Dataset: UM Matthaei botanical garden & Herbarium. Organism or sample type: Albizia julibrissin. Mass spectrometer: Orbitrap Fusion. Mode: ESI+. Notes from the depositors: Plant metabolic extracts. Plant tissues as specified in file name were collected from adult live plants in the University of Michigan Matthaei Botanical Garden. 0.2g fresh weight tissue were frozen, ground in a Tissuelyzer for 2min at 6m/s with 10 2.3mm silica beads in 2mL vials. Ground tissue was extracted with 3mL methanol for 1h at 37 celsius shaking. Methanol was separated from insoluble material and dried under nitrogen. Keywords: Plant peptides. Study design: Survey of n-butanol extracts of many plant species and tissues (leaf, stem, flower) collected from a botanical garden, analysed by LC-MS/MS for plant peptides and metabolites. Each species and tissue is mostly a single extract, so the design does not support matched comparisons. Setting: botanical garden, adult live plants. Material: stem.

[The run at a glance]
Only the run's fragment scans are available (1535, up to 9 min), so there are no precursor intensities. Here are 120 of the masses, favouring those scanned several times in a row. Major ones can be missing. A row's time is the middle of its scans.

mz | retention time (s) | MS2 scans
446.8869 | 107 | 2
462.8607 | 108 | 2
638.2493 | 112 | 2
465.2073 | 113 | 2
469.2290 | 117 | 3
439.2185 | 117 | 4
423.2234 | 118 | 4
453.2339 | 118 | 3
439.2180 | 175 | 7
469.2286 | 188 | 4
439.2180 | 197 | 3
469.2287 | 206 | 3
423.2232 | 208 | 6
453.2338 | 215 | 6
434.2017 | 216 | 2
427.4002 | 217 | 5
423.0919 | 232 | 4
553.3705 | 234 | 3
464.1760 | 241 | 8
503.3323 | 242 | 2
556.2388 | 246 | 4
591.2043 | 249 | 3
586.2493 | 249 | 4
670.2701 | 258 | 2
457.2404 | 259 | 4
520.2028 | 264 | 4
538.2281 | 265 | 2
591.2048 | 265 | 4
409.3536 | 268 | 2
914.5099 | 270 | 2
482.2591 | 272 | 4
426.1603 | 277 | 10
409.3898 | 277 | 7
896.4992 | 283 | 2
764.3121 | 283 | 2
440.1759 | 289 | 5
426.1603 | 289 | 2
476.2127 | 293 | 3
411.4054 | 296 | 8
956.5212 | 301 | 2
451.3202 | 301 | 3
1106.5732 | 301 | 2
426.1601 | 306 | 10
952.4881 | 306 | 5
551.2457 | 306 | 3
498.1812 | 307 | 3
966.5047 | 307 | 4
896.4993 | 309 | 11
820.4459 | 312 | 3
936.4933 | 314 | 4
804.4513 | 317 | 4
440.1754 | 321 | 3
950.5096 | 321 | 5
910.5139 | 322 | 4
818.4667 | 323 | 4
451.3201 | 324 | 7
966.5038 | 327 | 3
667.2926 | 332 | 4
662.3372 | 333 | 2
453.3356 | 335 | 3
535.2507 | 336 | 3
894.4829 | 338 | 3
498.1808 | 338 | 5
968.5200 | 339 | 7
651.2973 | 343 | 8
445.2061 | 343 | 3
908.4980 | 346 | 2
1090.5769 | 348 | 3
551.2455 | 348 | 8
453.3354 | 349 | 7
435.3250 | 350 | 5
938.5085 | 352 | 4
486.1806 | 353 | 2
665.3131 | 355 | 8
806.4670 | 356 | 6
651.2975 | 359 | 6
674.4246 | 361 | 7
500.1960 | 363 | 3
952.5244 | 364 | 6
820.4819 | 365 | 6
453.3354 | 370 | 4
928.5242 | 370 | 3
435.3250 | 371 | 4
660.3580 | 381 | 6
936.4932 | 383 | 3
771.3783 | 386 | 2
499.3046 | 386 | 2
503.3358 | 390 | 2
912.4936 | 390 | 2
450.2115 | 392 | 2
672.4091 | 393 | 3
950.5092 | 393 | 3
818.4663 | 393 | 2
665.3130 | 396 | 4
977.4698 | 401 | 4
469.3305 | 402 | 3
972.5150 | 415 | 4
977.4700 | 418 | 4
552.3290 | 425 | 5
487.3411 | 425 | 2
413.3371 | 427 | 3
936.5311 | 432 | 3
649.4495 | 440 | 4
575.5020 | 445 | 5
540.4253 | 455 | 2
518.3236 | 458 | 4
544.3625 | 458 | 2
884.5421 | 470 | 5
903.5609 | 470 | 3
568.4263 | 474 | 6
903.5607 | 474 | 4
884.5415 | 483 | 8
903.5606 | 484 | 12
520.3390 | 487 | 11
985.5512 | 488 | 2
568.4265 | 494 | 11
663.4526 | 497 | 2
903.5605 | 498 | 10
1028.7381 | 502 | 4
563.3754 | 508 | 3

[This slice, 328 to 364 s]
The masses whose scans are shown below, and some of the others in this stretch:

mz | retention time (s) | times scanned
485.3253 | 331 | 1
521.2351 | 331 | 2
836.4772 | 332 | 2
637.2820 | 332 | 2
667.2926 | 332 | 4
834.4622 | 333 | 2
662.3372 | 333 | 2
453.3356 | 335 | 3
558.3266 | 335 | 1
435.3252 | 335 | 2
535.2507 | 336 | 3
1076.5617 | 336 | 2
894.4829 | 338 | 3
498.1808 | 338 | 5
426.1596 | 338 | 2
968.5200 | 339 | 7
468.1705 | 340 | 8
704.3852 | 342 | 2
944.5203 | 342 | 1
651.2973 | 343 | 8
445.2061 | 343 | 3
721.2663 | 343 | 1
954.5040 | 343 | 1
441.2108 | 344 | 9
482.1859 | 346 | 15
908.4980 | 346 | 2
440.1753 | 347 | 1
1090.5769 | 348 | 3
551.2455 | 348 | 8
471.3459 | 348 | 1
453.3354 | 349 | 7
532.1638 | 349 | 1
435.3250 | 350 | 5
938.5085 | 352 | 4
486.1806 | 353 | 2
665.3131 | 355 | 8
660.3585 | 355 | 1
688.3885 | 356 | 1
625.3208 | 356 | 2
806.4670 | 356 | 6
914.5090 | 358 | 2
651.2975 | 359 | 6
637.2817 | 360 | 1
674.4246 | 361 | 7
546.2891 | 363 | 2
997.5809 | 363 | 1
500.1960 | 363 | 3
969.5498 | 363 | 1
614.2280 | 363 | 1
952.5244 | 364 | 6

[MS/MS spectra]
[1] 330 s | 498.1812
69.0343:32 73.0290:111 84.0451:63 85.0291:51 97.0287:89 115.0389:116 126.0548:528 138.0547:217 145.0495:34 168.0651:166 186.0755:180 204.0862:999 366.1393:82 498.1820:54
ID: The ion is C19H32NO14+. (p = 0.98). Class: Organooxygen compounds.
Fragment ions:
- m/z 498.1820 C19H32NO14+ precursor
- m/z 366.1393 C14H24NO10+
- m/z 204.0862 C8H14NO5+
- m/z 186.0755 C8H12NO4+
- m/z 168.0651 C8H10NO3+
- m/z 138.0547 C7H8NO2+
- m/z 126.0548 C6H8NO2+
- m/z 115.0389 C5H7O3+
- m/z 97.0287 C5H5O2+
- m/z 85.0291 C4H5O2+
- m/z 84.0451 C4H6NO+
- m/z 73.0290 C3H5O2+

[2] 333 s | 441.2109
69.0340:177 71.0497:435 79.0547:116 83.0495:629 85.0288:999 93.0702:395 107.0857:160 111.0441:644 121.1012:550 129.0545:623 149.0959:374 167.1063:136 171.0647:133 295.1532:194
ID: The ion is C22H33O9+. (p = 0.98).
Fragment ions:
- m/z 295.1532 C16H23O5+
- m/z 171.0647 C8H11O4+
- m/z 167.1063 C10H15O2+
- m/z 149.0959 C10H13O+
- m/z 129.0545 C6H9O3+
- m/z 121.1012 C9H13+
- m/z 111.0441 C6H7O2+
- m/z 107.0857 C8H11+
- m/z 93.0702 C7H9+
- m/z 85.0288 C4H5O2+
- m/z 83.0495 C5H7O+
- m/z 79.0547 C6H7+
- m/z 71.0497 C4H7O+
- m/z 69.0340 C4H5O+

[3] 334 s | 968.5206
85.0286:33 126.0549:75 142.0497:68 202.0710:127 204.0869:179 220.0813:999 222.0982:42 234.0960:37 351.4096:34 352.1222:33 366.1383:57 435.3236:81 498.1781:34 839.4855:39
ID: Ion C49H78NO18+, likely [M+H]+ of C49H77NO18; structure open. This scan alone may not settle the call. (p = 0.81).
Fragment ions:
- m/z 435.3236 C30H43O2+
- m/z 366.1383 C14H24NO10+
- m/z 220.0813 C8H14NO6+
- m/z 204.0869 C8H14NO5+
- m/z 202.0710 C8H12NO5+
- m/z 142.0497 C6H8NO3+
- m/z 126.0549 C6H8NO2+

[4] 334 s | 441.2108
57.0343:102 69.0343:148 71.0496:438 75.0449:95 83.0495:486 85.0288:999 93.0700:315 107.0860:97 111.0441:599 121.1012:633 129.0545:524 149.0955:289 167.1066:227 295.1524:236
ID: The ion is C22H33O9+. (p = 0.98).
Fragment ions:
- m/z 295.1524 C16H23O5+
- m/z 167.1066 C10H15O2+
- m/z 149.0955 C10H13O+
- m/z 129.0545 C6H9O3+
- m/z 121.1012 C9H13+
- m/z 111.0441 C6H7O2+
- m/z 107.0860 C8H11+
- m/z 93.0700 C7H9+
- m/z 85.0288 C4H5O2+
- m/z 83.0495 C5H7O+
- m/z 75.0449 C3H7O2+
- m/z 71.0496 C4H7O+
- m/z 69.0343 C4H5O+
- m/z 57.0343 C3H5O+

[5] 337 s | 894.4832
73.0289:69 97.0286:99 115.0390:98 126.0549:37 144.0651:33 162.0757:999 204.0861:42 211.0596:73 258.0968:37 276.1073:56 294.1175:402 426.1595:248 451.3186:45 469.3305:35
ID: Fragments with one fitting formula: 115.0390 C5H7O3+, 97.0286 C5H5O2+, 73.0289 C3H5O2+.

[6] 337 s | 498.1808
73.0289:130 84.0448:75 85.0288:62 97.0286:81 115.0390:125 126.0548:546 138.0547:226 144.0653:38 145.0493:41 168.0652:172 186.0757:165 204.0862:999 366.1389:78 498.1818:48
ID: Ion C19H32NO14+, likely [M+H-H2O]+ of C19H33NO15; structure open. (p = 0.83). Class: Organooxygen compounds.
Fragment ions:
- m/z 498.1818 C19H32NO14+ precursor
- m/z 366.1389 C14H24NO10+
- m/z 204.0862 C8H14NO5+
- m/z 186.0757 C8H12NO4+
- m/z 168.0652 C8H10NO3+
- m/z 145.0493 C6H9O4+
- m/z 138.0547 C7H8NO2+
- m/z 126.0548 C6H8NO2+
- m/z 115.0390 C5H7O3+
- m/z 97.0286 C5H5O2+
- m/z 85.0288 C4H5O2+
- m/z 84.0448 C4H6NO+
- m/z 73.0289 C3H5O2+
Structure candidates for C19H33NO15 [M+H-H2O]+, most likely first:
- CC(=O)NC1C(O)OC(CO)C(OC2OC(CO)C(O)C(O)C2OC2OCC(O)C(O)C2O)C1O (0.10)
- something else (0.90)

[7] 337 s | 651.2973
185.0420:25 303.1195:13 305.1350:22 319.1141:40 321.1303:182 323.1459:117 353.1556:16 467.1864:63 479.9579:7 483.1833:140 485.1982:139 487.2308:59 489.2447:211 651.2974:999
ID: Ion C31H48NaO13+, likely [M+Na]+ of C31H48O13; structure open. (p = 0.88).
Fragment ions:
- m/z 651.2974 C31H48NaO13+ precursor
- m/z 489.2447 C25H38NaO8+
- m/z 487.2308 C25H36NaO8+
- m/z 485.1982 C21H34NaO11+
- m/z 467.1864 C21H32NaO10+
- m/z 353.1556 C16H26NaO7+
- m/z 323.1459 C15H24NaO6+
- m/z 321.1303 C15H22NaO6+
- m/z 319.1141 C15H20NaO6+
- m/z 305.1350 C15H22NaO5+
- m/z 303.1195 C15H20NaO5+
- m/z 185.0420 C6H10NaO5+

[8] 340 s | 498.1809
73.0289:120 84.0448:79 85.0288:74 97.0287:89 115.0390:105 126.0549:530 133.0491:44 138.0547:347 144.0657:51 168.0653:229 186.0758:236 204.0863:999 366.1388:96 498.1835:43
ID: Ion C19H32NO14+, likely [M+H-H2O]+ of C19H33NO15; structure open. (p = 0.83). Class: Organooxygen compounds.
Fragment ions:
- m/z 498.1835 C19H32NO14+ precursor
- m/z 366.1388 C14H24NO10+
- m/z 204.0863 C8H14NO5+
- m/z 186.0758 C8H12NO4+
- m/z 168.0653 C8H10NO3+
- m/z 144.0657 C6H10NO3+
- m/z 138.0547 C7H8NO2+
- m/z 133.0491 C5H9O4+
- m/z 126.0549 C6H8NO2+
- m/z 115.0390 C5H7O3+
- m/z 97.0287 C5H5O2+
- m/z 85.0288 C4H5O2+
- m/z 84.0448 C4H6NO+
- m/z 73.0289 C3H5O2+
Structure candidates for C19H33NO15 [M+H-H2O]+, most likely first:
- CC(=O)NC1C(O)OC(CO)C(OC2OC(CO)C(O)C(O)C2OC2OCC(O)C(O)C2O)C1O (0.10)
- something else (0.90)

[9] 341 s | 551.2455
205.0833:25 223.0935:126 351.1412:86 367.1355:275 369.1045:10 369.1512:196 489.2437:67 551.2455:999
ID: Ion C26H40NaO11+, likely [M+Na]+ of C26H40O11; structure open. (p = 0.99).
Fragment ions:
- m/z 551.2455 C26H40NaO11+ precursor
- m/z 489.2437 C25H38NaO8+
- m/z 369.1512 C16H26NaO8+
- m/z 367.1355 C16H24NaO8+
- m/z 351.1412 C16H24NaO7+
- m/z 223.0935 C10H16NaO4+
- m/z 205.0833 C10H14NaO3+

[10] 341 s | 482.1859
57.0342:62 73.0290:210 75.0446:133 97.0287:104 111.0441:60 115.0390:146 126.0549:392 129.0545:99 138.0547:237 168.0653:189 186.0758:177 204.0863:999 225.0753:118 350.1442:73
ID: The ion is C19H32NO13+. (p = 1.00). Class: Organooxygen compounds.
Fragment ions:
- m/z 350.1442 C14H24NO9+
- m/z 225.0753 C11H13O5+
- m/z 204.0863 C8H14NO5+
- m/z 186.0758 C8H12NO4+
- m/z 168.0653 C8H10NO3+
- m/z 138.0547 C7H8NO2+
- m/z 129.0545 C6H9O3+
- m/z 126.0549 C6H8NO2+
- m/z 115.0390 C5H7O3+
- m/z 111.0441 C6H7O2+
- m/z 97.0287 C5H5O2+
- m/z 75.0446 C3H7O2+
- m/z 73.0290 C3H5O2+
- m/z 57.0342 C3H5O+

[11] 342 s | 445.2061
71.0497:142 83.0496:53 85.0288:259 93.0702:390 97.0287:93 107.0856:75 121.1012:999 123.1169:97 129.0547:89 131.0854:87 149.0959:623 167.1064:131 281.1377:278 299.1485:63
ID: The ion is C21H33O10+. (p = 0.97).
Fragment ions:
- m/z 299.1485 C15H23O6+
- m/z 281.1377 C15H21O5+
- m/z 167.1064 C10H15O2+
- m/z 149.0959 C10H13O+
- m/z 131.0854 C10H11+
- m/z 129.0547 C6H9O3+
- m/z 123.1169 C9H15+
- m/z 121.1012 C9H13+
- m/z 107.0856 C8H11+
- m/z 97.0287 C5H5O2+
- m/z 93.0702 C7H9+
- m/z 85.0288 C4H5O2+
- m/z 83.0496 C5H7O+
- m/z 71.0497 C4H7O+

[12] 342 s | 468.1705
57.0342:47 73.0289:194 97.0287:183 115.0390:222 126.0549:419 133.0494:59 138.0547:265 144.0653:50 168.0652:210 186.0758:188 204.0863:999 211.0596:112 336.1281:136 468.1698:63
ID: The ion is C18H30NO13+. (p = 0.97). Class: Organooxygen compounds.
Fragment ions:
- m/z 468.1698 C18H30NO13+ precursor
- m/z 336.1281 C13H22NO9+
- m/z 211.0596 C10H11O5+
- m/z 204.0863 C8H14NO5+
- m/z 186.0758 C8H12NO4+
- m/z 168.0652 C8H10NO3+
- m/z 144.0653 C6H10NO3+
- m/z 138.0547 C7H8NO2+
- m/z 133.0494 C5H9O4+
- m/z 126.0549 C6H8NO2+
- m/z 115.0390 C5H7O3+
- m/z 97.0287 C5H5O2+
- m/z 73.0289 C3H5O2+
- m/z 57.0342 C3H5O+

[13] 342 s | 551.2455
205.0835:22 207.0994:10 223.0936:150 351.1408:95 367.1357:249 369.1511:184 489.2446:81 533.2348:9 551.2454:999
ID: Ion C26H40NaO11+, likely [M+Na]+ of C26H40O11; structure open. (p = 0.99).
Fragment ions:
- m/z 551.2454 C26H40NaO11+ precursor
- m/z 489.2446 C25H38NaO8+
- m/z 369.1511 C16H26NaO8+
- m/z 367.1357 C16H24NaO8+
- m/z 351.1408 C16H24NaO7+
- m/z 223.0936 C10H16NaO4+
- m/z 205.0835 C10H14NaO3+

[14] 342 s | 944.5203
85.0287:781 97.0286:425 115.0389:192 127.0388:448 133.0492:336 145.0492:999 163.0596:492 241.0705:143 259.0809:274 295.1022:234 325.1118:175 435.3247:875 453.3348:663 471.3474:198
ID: Tentatively CC1(C)CC2C3=CCC4C5(C)CCC(OC6OC(COC7OCC(O)C(O)C7OC7OC(CO)C(O)C(O)C7O)C(O)C(O)C6O)C(C)(C)C5CCC4(C)C3(C)CC(O)C23CC1OC3=O or a related isomer (C47H74O18, [M+NH4]+). (p = 0.52). Class: Prenol lipids.
Fragment ions:
- m/z 471.3474 C30H47O4+
- m/z 453.3348 C30H45O3+
- m/z 435.3247 C30H43O2+
- m/z 325.1118 C12H21O10+
- m/z 295.1022 C11H19O9+
- m/z 259.0809 C11H15O7+
- m/z 241.0705 C11H13O6+
- m/z 163.0596 C6H11O5+
- m/z 145.0492 C6H9O4+
- m/z 133.0492 C5H9O4+
- m/z 127.0388 C6H7O3+
- m/z 115.0389 C5H7O3+
- m/z 97.0286 C5H5O2+
- m/z 85.0287 C4H5O2+

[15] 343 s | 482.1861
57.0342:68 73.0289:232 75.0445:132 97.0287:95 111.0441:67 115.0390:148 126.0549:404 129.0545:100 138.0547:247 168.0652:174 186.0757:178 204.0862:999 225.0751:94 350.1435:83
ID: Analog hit: Glycan Le-A Trisaccharide | CC(=O)NC1C(O)OC(CO)C(OC2OC(C)C(O)C(O)C2O)C1OC1OC(CO)C(O)C(O)C1O | [M+H-H2O]+ | delta -30.0106 | -CH2O. 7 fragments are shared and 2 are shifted. That gives C19H32NO13+. The link is tentative.
Fragment ions:
- m/z 204.0862 C8H14NO5+
- m/z 186.0757 C8H12NO4+
- m/z 168.0652 C8H10NO3+
- m/z 138.0547 C7H8NO2+
- m/z 126.0549 C6H8NO2+
- m/z 115.0390 C5H7O3+
- m/z 111.0441 C6H7O2+
- m/z 97.0287 C5H5O2+

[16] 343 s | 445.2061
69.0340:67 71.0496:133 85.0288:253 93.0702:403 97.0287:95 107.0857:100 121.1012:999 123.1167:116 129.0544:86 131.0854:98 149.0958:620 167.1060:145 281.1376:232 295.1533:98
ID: The ion is C21H33O10+. (p = 0.97).
Fragment ions:
- m/z 295.1533 C16H23O5+
- m/z 281.1376 C15H21O5+
- m/z 167.1060 C10H15O2+
- m/z 149.0958 C10H13O+
- m/z 131.0854 C10H11+
- m/z 129.0544 C6H9O3+
- m/z 123.1167 C9H15+
- m/z 121.1012 C9H13+
- m/z 107.0857 C8H11+
- m/z 97.0287 C5H5O2+
- m/z 93.0702 C7H9+
- m/z 85.0288 C4H5O2+
- m/z 71.0496 C4H7O+
- m/z 69.0340 C4H5O+

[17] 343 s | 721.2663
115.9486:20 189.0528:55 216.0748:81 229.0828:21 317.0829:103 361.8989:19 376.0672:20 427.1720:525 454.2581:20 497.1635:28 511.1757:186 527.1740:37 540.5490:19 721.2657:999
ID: Best ion formula, uncertain: C33H46NaO16+. This scan alone may not settle the call. (p = 0.66).
Fragment ions:
- m/z 721.2657 C33H46NaO16+ precursor
- m/z 511.1757 C22H32NaO12+
- m/z 427.1720 C22H28NaO7+
- m/z 317.0829 C11H18NaO9+
- m/z 229.0828 C12H14NaO3+
- m/z 216.0748 C11H13NaO3+•
- m/z 189.0528 C9H10NaO3+

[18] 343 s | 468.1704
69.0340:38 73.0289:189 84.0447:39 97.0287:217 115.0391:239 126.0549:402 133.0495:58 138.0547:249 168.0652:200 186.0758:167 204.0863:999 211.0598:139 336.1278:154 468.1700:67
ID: The ion is C18H30NO13+. (p = 0.97). Class: Organooxygen compounds.
Fragment ions:
- m/z 468.1700 C18H30NO13+ precursor
- m/z 336.1278 C13H22NO9+
- m/z 211.0598 C10H11O5+
- m/z 204.0863 C8H14NO5+
- m/z 186.0758 C8H12NO4+
- m/z 168.0652 C8H10NO3+
- m/z 138.0547 C7H8NO2+
- m/z 133.0495 C5H9O4+
- m/z 126.0549 C6H8NO2+
- m/z 115.0391 C5H7O3+
- m/z 97.0287 C5H5O2+
- m/z 73.0289 C3H5O2+

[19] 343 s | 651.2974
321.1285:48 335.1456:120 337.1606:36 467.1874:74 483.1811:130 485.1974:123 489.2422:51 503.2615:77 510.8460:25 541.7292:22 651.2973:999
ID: Ion C31H48NaO13+, likely [M+Na]+ of C31H48O13; structure open. (p = 0.94).
Fragment ions:
- m/z 651.2973 C31H48NaO13+ precursor
- m/z 485.1974 C21H34NaO11+
- m/z 483.1811 C21H32NaO11+
- m/z 467.1874 C21H32NaO10+
- m/z 337.1606 C16H26NaO6+
- m/z 335.1456 C16H24NaO6+
- m/z 321.1285 C24H17O+

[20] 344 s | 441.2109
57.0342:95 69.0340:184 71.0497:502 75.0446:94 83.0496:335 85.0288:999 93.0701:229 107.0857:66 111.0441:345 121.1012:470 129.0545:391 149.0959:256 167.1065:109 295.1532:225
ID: The ion is C22H33O9+. (p = 0.98).
Fragment ions:
- m/z 295.1532 C16H23O5+
- m/z 167.1065 C10H15O2+
- m/z 149.0959 C10H13O+
- m/z 129.0545 C6H9O3+
- m/z 121.1012 C9H13+
- m/z 111.0441 C6H7O2+
- m/z 107.0857 C8H11+
- m/z 93.0701 C7H9+
- m/z 85.0288 C4H5O2+
- m/z 83.0496 C5H7O+
- m/z 75.0446 C3H7O2+
- m/z 71.0497 C4H7O+
- m/z 69.0340 C4H5O+
- m/z 57.0342 C3H5O+

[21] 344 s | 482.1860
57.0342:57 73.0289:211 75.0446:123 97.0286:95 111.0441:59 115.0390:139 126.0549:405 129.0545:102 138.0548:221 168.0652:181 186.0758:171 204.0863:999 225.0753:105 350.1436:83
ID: The ion is C19H32NO13+. (p = 1.00). Class: Organooxygen compounds.
Fragment ions:
- m/z 350.1436 C14H24NO9+
- m/z 225.0753 C11H13O5+
- m/z 204.0863 C8H14NO5+
- m/z 186.0758 C8H12NO4+
- m/z 168.0652 C8H10NO3+
- m/z 138.0548 C7H8NO2+
- m/z 129.0545 C6H9O3+
- m/z 126.0549 C6H8NO2+
- m/z 115.0390 C5H7O3+
- m/z 111.0441 C6H7O2+
- m/z 97.0286 C5H5O2+
- m/z 75.0446 C3H7O2+
- m/z 73.0289 C3H5O2+
- m/z 57.0342 C3H5O+

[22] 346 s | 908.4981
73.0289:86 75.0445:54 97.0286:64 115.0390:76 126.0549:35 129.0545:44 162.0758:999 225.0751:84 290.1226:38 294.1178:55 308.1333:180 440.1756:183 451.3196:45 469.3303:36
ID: Fragments with one fitting formula: 115.0390 C5H7O3+, 97.0286 C5H5O2+, 75.0445 C3H7O2+, 73.0289 C3H5O2+.

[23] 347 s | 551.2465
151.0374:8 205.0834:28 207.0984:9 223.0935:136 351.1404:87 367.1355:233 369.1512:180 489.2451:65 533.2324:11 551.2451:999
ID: Ion C26H40NaO11+, likely [M+Na]+ of C26H40O11; structure open. (p = 0.99).
Fragment ions:
- m/z 551.2451 C26H40NaO11+ precursor
- m/z 533.2324 C26H38NaO10+
- m/z 489.2451 C25H38NaO8+
- m/z 369.1512 C16H26NaO8+
- m/z 367.1355 C16H24NaO8+
- m/z 351.1404 C16H24NaO7+
- m/z 223.0935 C10H16NaO4+
- m/z 205.0834 C10H14NaO3+

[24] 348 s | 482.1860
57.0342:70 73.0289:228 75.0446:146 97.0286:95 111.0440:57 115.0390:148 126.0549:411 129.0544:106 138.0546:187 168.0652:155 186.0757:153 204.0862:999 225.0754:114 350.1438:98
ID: The ion is C19H32NO13+. (p = 1.00). Class: Organooxygen compounds.
Fragment ions:
- m/z 350.1438 C14H24NO9+
- m/z 225.0754 C11H13O5+
- m/z 204.0862 C8H14NO5+
- m/z 186.0757 C8H12NO4+
- m/z 168.0652 C8H10NO3+
- m/z 138.0546 C7H8NO2+
- m/z 129.0544 C6H9O3+
- m/z 126.0549 C6H8NO2+
- m/z 115.0390 C5H7O3+
- m/z 111.0440 C6H7O2+
- m/z 97.0286 C5H5O2+
- m/z 75.0446 C3H7O2+
- m/z 73.0289 C3H5O2+
- m/z 57.0342 C3H5O+

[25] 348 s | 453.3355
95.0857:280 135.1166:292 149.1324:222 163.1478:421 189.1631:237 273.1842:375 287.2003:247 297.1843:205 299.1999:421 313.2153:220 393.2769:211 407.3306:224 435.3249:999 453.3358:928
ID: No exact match. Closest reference: Maslinic acid, CC1(C)CCC2(C(=O)O)CCC3(C)C(=CCC4C5(C)CC(O)C(O)C(C)(C)C5CCC43C)C2C1 ([M+H-H2O]+ 455.3520), shifted by -2.0157 (-H2). 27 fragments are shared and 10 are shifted. That gives C30H45O3+. The formula is firmer than the structure.
Fragment ions:
- m/z 453.3358 C30H45O3+ precursor
- m/z 435.3249 C30H43O2+
- m/z 407.3306 C29H43O+
- m/z 313.2153 C21H29O2+
- m/z 299.1999 C20H27O2+
- m/z 287.2003 C19H27O2+
- m/z 273.1842 C18H25O2+
- m/z 189.1631 C14H21+
- m/z 163.1478 C12H19+
- m/z 149.1324 C11H17+
- m/z 135.1166 C10H15+
- m/z 95.0857 C7H11+

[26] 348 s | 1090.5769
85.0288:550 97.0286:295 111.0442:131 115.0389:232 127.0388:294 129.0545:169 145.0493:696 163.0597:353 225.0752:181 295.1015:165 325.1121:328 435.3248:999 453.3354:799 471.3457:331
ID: Ion C53H88NO22+, likely [M+NH4]+ of C53H84O22; structure open. (p = 0.95).
Fragment ions:
- m/z 471.3457 C30H47O4+
- m/z 453.3354 C30H45O3+
- m/z 435.3248 C30H43O2+
- m/z 325.1121 C12H21O10+
- m/z 295.1015 C11H19O9+
- m/z 225.0752 C11H13O5+
- m/z 163.0597 C6H11O5+
- m/z 145.0493 C6H9O4+
- m/z 129.0545 C6H9O3+
- m/z 127.0388 C6H7O3+
- m/z 115.0389 C5H7O3+
- m/z 111.0442 C6H7O2+
- m/z 97.0286 C5H5O2+
- m/z 85.0288 C4H5O2+

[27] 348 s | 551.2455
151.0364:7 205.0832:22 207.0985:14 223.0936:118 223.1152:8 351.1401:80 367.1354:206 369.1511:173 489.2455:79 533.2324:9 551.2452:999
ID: Ion C26H40NaO11+, likely [M+Na]+ of C26H40O11; structure open. (p = 0.99).
Fragment ions:
- m/z 551.2452 C26H40NaO11+ precursor
- m/z 533.2324 C26H38NaO10+
- m/z 489.2455 C25H38NaO8+
- m/z 369.1511 C16H26NaO8+
- m/z 367.1354 C16H24NaO8+
- m/z 351.1401 C16H24NaO7+
- m/z 223.0936 C10H16NaO4+
- m/z 207.0985 C10H16NaO3+
- m/z 205.0832 C10H14NaO3+

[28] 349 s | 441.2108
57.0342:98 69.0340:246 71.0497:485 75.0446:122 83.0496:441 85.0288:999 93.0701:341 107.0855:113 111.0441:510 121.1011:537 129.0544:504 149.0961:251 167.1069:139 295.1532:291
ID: The ion is C22H33O9+. (p = 0.98).
Fragment ions:
- m/z 295.1532 C16H23O5+
- m/z 167.1069 C10H15O2+
- m/z 149.0961 C10H13O+
- m/z 129.0544 C6H9O3+
- m/z 121.1011 C9H13+
- m/z 111.0441 C6H7O2+
- m/z 107.0855 C8H11+
- m/z 93.0701 C7H9+
- m/z 85.0288 C4H5O2+
- m/z 83.0496 C5H7O+
- m/z 75.0446 C3H7O2+
- m/z 71.0497 C4H7O+
- m/z 69.0340 C4H5O+
- m/z 57.0342 C3H5O+

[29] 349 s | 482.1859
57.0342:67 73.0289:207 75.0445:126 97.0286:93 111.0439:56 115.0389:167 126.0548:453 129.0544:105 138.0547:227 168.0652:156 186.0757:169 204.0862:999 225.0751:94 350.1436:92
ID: The ion is C19H32NO13+. (p = 1.00). Class: Organooxygen compounds.
Fragment ions:
- m/z 350.1436 C14H24NO9+
- m/z 225.0751 C11H13O5+
- m/z 204.0862 C8H14NO5+
- m/z 186.0757 C8H12NO4+
- m/z 168.0652 C8H10NO3+
- m/z 138.0547 C7H8NO2+
- m/z 129.0544 C6H9O3+
- m/z 126.0548 C6H8NO2+
- m/z 115.0389 C5H7O3+
- m/z 111.0439 C6H7O2+
- m/z 97.0286 C5H5O2+
- m/z 75.0445 C3H7O2+
- m/z 73.0289 C3H5O2+
- m/z 57.0342 C3H5O+

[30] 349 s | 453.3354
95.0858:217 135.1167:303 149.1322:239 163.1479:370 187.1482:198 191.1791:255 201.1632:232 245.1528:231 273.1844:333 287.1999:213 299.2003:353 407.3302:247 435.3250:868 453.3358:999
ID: Level 3: related to the [M+H-H2O]+ ion of Maslinic acid, CC1(C)CCC2(C(=O)O)CCC3(C)C(=CCC4C5(C)CC(O)C(O)C(C)(C)C5CCC43C)C2C1, with -H2 (-2.0157 Da). (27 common, 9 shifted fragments) Ion formula C30H45O3+. The link is tentative.
Fragment ions:
- m/z 453.3358 C30H45O3+ precursor
- m/z 435.3250 C30H43O2+
- m/z 407.3302 C29H43O+
- m/z 299.2003 C20H27O2+
- m/z 287.1999 C19H27O2+
- m/z 273.1844 C18H25O2+
- m/z 201.1632 C15H21+
- m/z 191.1791 C14H23+
- m/z 187.1482 C14H19+
- m/z 163.1479 C12H19+
- m/z 149.1322 C11H17+
- m/z 135.1167 C10H15+
- m/z 95.0858 C7H11+

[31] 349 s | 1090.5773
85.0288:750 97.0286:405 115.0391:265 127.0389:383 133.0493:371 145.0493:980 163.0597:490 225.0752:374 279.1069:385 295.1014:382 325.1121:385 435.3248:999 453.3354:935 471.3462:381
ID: Ion C53H88NO22+, likely [M+NH4]+ of C53H84O22; structure open. (p = 0.95).
Fragment ions:
- m/z 471.3462 C30H47O4+
- m/z 453.3354 C30H45O3+
- m/z 435.3248 C30H43O2+
- m/z 325.1121 C12H21O10+
- m/z 295.1014 C11H19O9+
- m/z 279.1069 C11H19O8+
- m/z 225.0752 C11H13O5+
- m/z 163.0597 C6H11O5+
- m/z 145.0493 C6H9O4+
- m/z 133.0493 C5H9O4+
- m/z 127.0389 C6H7O3+
- m/z 115.0391 C5H7O3+
- m/z 97.0286 C5H5O2+
- m/z 85.0288 C4H5O2+

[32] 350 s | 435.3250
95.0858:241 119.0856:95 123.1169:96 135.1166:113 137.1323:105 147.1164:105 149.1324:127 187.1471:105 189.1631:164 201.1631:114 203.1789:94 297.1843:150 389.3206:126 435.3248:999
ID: The ion is C30H43O2+. (p = 0.99). Class: Prenol lipids.
Fragment ions:
- m/z 435.3248 C30H43O2+ precursor
- m/z 389.3206 C29H41+
- m/z 297.1843 C20H25O2+
- m/z 203.1789 C15H23+
- m/z 201.1631 C15H21+
- m/z 189.1631 C14H21+
- m/z 187.1471 C14H19+
- m/z 149.1324 C11H17+
- m/z 147.1164 C11H15+
- m/z 137.1323 C10H17+
- m/z 135.1166 C10H15+
- m/z 123.1169 C9H15+
- m/z 119.0856 C9H11+
- m/z 95.0858 C7H11+

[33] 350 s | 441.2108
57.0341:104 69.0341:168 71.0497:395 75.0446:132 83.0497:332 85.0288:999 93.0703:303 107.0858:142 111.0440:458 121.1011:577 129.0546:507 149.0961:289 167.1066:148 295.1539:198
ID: The ion is C22H33O9+. (p = 0.98).
Fragment ions:
- m/z 295.1539 C16H23O5+
- m/z 167.1066 C10H15O2+
- m/z 149.0961 C10H13O+
- m/z 129.0546 C6H9O3+
- m/z 121.1011 C9H13+
- m/z 111.0440 C6H7O2+
- m/z 107.0858 C8H11+
- m/z 93.0703 C7H9+
- m/z 85.0288 C4H5O2+
- m/z 83.0497 C5H7O+
- m/z 75.0446 C3H7O2+
- m/z 71.0497 C4H7O+
- m/z 69.0341 C4H5O+
- m/z 57.0341 C3H5O+

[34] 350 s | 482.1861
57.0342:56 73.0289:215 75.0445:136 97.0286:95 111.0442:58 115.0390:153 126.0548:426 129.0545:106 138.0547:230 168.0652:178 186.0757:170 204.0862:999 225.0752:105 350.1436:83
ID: The ion is C19H32NO13+. (p = 1.00). Class: Organooxygen compounds.
Fragment ions:
- m/z 350.1436 C14H24NO9+
- m/z 225.0752 C11H13O5+
- m/z 204.0862 C8H14NO5+
- m/z 186.0757 C8H12NO4+
- m/z 168.0652 C8H10NO3+
- m/z 138.0547 C7H8NO2+
- m/z 129.0545 C6H9O3+
- m/z 126.0548 C6H8NO2+
- m/z 115.0390 C5H7O3+
- m/z 111.0442 C6H7O2+
- m/z 97.0286 C5H5O2+
- m/z 75.0445 C3H7O2+
- m/z 73.0289 C3H5O2+
- m/z 57.0342 C3H5O+

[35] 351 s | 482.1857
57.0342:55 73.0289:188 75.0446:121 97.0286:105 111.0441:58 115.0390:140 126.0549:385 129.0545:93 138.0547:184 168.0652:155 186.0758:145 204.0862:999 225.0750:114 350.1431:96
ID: The ion is C19H32NO13+. (p = 1.00). Class: Organooxygen compounds.
Fragment ions:
- m/z 350.1431 C14H24NO9+
- m/z 225.0750 C11H13O5+
- m/z 204.0862 C8H14NO5+
- m/z 186.0758 C8H12NO4+
- m/z 168.0652 C8H10NO3+
- m/z 138.0547 C7H8NO2+
- m/z 129.0545 C6H9O3+
- m/z 126.0549 C6H8NO2+
- m/z 115.0390 C5H7O3+
- m/z 111.0441 C6H7O2+
- m/z 97.0286 C5H5O2+
- m/z 75.0446 C3H7O2+
- m/z 73.0289 C3H5O2+
- m/z 57.0342 C3H5O+

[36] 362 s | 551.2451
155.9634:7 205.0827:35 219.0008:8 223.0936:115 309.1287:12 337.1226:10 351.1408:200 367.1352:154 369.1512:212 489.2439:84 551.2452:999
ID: Ion C26H40NaO11+, likely [M+Na]+ of C26H40O11; structure open. (p = 0.99).
Fragment ions:
- m/z 551.2452 C26H40NaO11+ precursor
- m/z 489.2439 C25H38NaO8+
- m/z 369.1512 C16H26NaO8+
- m/z 367.1352 C16H24NaO8+
- m/z 351.1408 C16H24NaO7+
- m/z 223.0936 C10H16NaO4+
- m/z 205.0827 C10H14NaO3+

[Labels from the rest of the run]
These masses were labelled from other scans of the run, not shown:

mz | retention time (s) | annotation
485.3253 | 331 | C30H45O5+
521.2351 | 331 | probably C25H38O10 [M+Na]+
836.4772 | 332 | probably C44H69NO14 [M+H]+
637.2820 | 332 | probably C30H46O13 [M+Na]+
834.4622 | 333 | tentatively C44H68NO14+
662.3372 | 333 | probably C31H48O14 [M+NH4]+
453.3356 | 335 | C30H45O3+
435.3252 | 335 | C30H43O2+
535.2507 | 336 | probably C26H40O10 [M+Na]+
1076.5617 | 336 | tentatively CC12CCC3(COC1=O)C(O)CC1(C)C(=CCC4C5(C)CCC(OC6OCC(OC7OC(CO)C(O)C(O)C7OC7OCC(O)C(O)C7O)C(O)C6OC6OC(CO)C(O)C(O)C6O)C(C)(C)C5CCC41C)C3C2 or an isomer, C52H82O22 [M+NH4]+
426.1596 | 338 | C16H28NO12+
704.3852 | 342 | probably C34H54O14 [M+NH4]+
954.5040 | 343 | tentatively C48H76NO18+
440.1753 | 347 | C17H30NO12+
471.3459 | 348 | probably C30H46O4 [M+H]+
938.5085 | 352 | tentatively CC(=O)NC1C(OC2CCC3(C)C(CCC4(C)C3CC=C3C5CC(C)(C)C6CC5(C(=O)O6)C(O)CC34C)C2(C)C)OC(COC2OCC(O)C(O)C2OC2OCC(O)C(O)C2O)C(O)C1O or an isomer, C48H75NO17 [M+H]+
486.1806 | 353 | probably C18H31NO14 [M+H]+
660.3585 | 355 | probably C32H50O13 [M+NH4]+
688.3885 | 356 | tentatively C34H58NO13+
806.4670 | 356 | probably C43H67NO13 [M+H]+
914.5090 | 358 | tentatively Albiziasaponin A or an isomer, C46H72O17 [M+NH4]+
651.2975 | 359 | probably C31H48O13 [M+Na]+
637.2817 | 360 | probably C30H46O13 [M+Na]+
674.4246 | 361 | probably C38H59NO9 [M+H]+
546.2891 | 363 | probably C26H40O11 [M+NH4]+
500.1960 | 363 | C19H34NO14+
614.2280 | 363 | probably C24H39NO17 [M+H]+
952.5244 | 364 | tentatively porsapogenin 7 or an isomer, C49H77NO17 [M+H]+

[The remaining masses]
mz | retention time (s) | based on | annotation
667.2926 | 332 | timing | probably [M+Na]+ of the molecule that gives 662.3372 (C31H48O14)
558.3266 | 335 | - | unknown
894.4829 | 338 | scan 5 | unknown
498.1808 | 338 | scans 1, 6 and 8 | probably C19H33NO15 [M+H-H2O]+
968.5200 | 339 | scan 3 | probably C49H77NO18 [M+H]+
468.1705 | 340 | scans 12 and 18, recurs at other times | C18H30NO13+ (perhaps background, or a peak's tail)
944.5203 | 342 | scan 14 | tentatively CC1(C)CC2C3=CCC4C5(C)CCC(OC6OC(COC7OCC(O)C(O)C7OC7OC(CO)C(O)C(O)C7O)C(O)C(O)C6O)C(C)(C)C5CCC4(C)C3(C)CC(O)C23CC1OC3=O or an isomer, C47H74O18 [M+NH4]+
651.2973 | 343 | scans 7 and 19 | probably C31H48O13 [M+Na]+
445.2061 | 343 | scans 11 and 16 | C21H33O10+
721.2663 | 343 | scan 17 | tentatively C33H46NaO16+
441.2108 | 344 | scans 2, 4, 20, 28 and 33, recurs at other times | C22H33O9+ (perhaps background, or a peak's tail)
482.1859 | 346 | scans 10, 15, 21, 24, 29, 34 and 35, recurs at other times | C19H32NO13+ (perhaps background, or a peak's tail)
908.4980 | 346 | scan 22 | unknown
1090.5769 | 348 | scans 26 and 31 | probably C53H84O22 [M+NH4]+
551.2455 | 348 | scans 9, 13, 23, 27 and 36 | probably C26H40O11 [M+Na]+
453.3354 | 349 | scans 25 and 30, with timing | probably [M+H-H2O]+ of the molecule that gives 471.3459 (C30H46O4)
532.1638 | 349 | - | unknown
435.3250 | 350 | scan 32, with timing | probably [M+H-2H2O]+ of the molecule that gives 471.3459 (C30H46O4)
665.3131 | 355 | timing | probably [M+Na]+ of the molecule that gives 660.3585 (C32H50O13)
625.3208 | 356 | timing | probably [M+H-H2O]+ of the molecule that gives 660.3585 (C32H50O13)
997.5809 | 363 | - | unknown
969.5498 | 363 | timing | probably [M+NH4]+ of the molecule that gives 952.5244 (tentatively porsapogenin 7 or an isomer)

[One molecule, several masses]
- At 333 s, 2 masses probably come from one molecule, C31H48O14: 662.3372 [M+NH4]+ and 667.2926 [M+Na]+.
- At 348 s, 3 masses probably come from one molecule, C30H46O4: 471.3459 [M+H]+, 453.3354 [M+H-H2O]+ and 435.3250 [M+H-2H2O]+.
- At 355 s, 3 masses probably come from one molecule, C32H50O13: 660.3585 [M+NH4]+, 665.3131 [M+Na]+ and 625.3208 [M+H-H2O]+.
- At 364 s, 2 masses probably come from one molecule, tentatively porsapogenin 7 or an isomer (C49H77NO17): 952.5244 [M+H]+ and 969.5498 [M+NH4]+.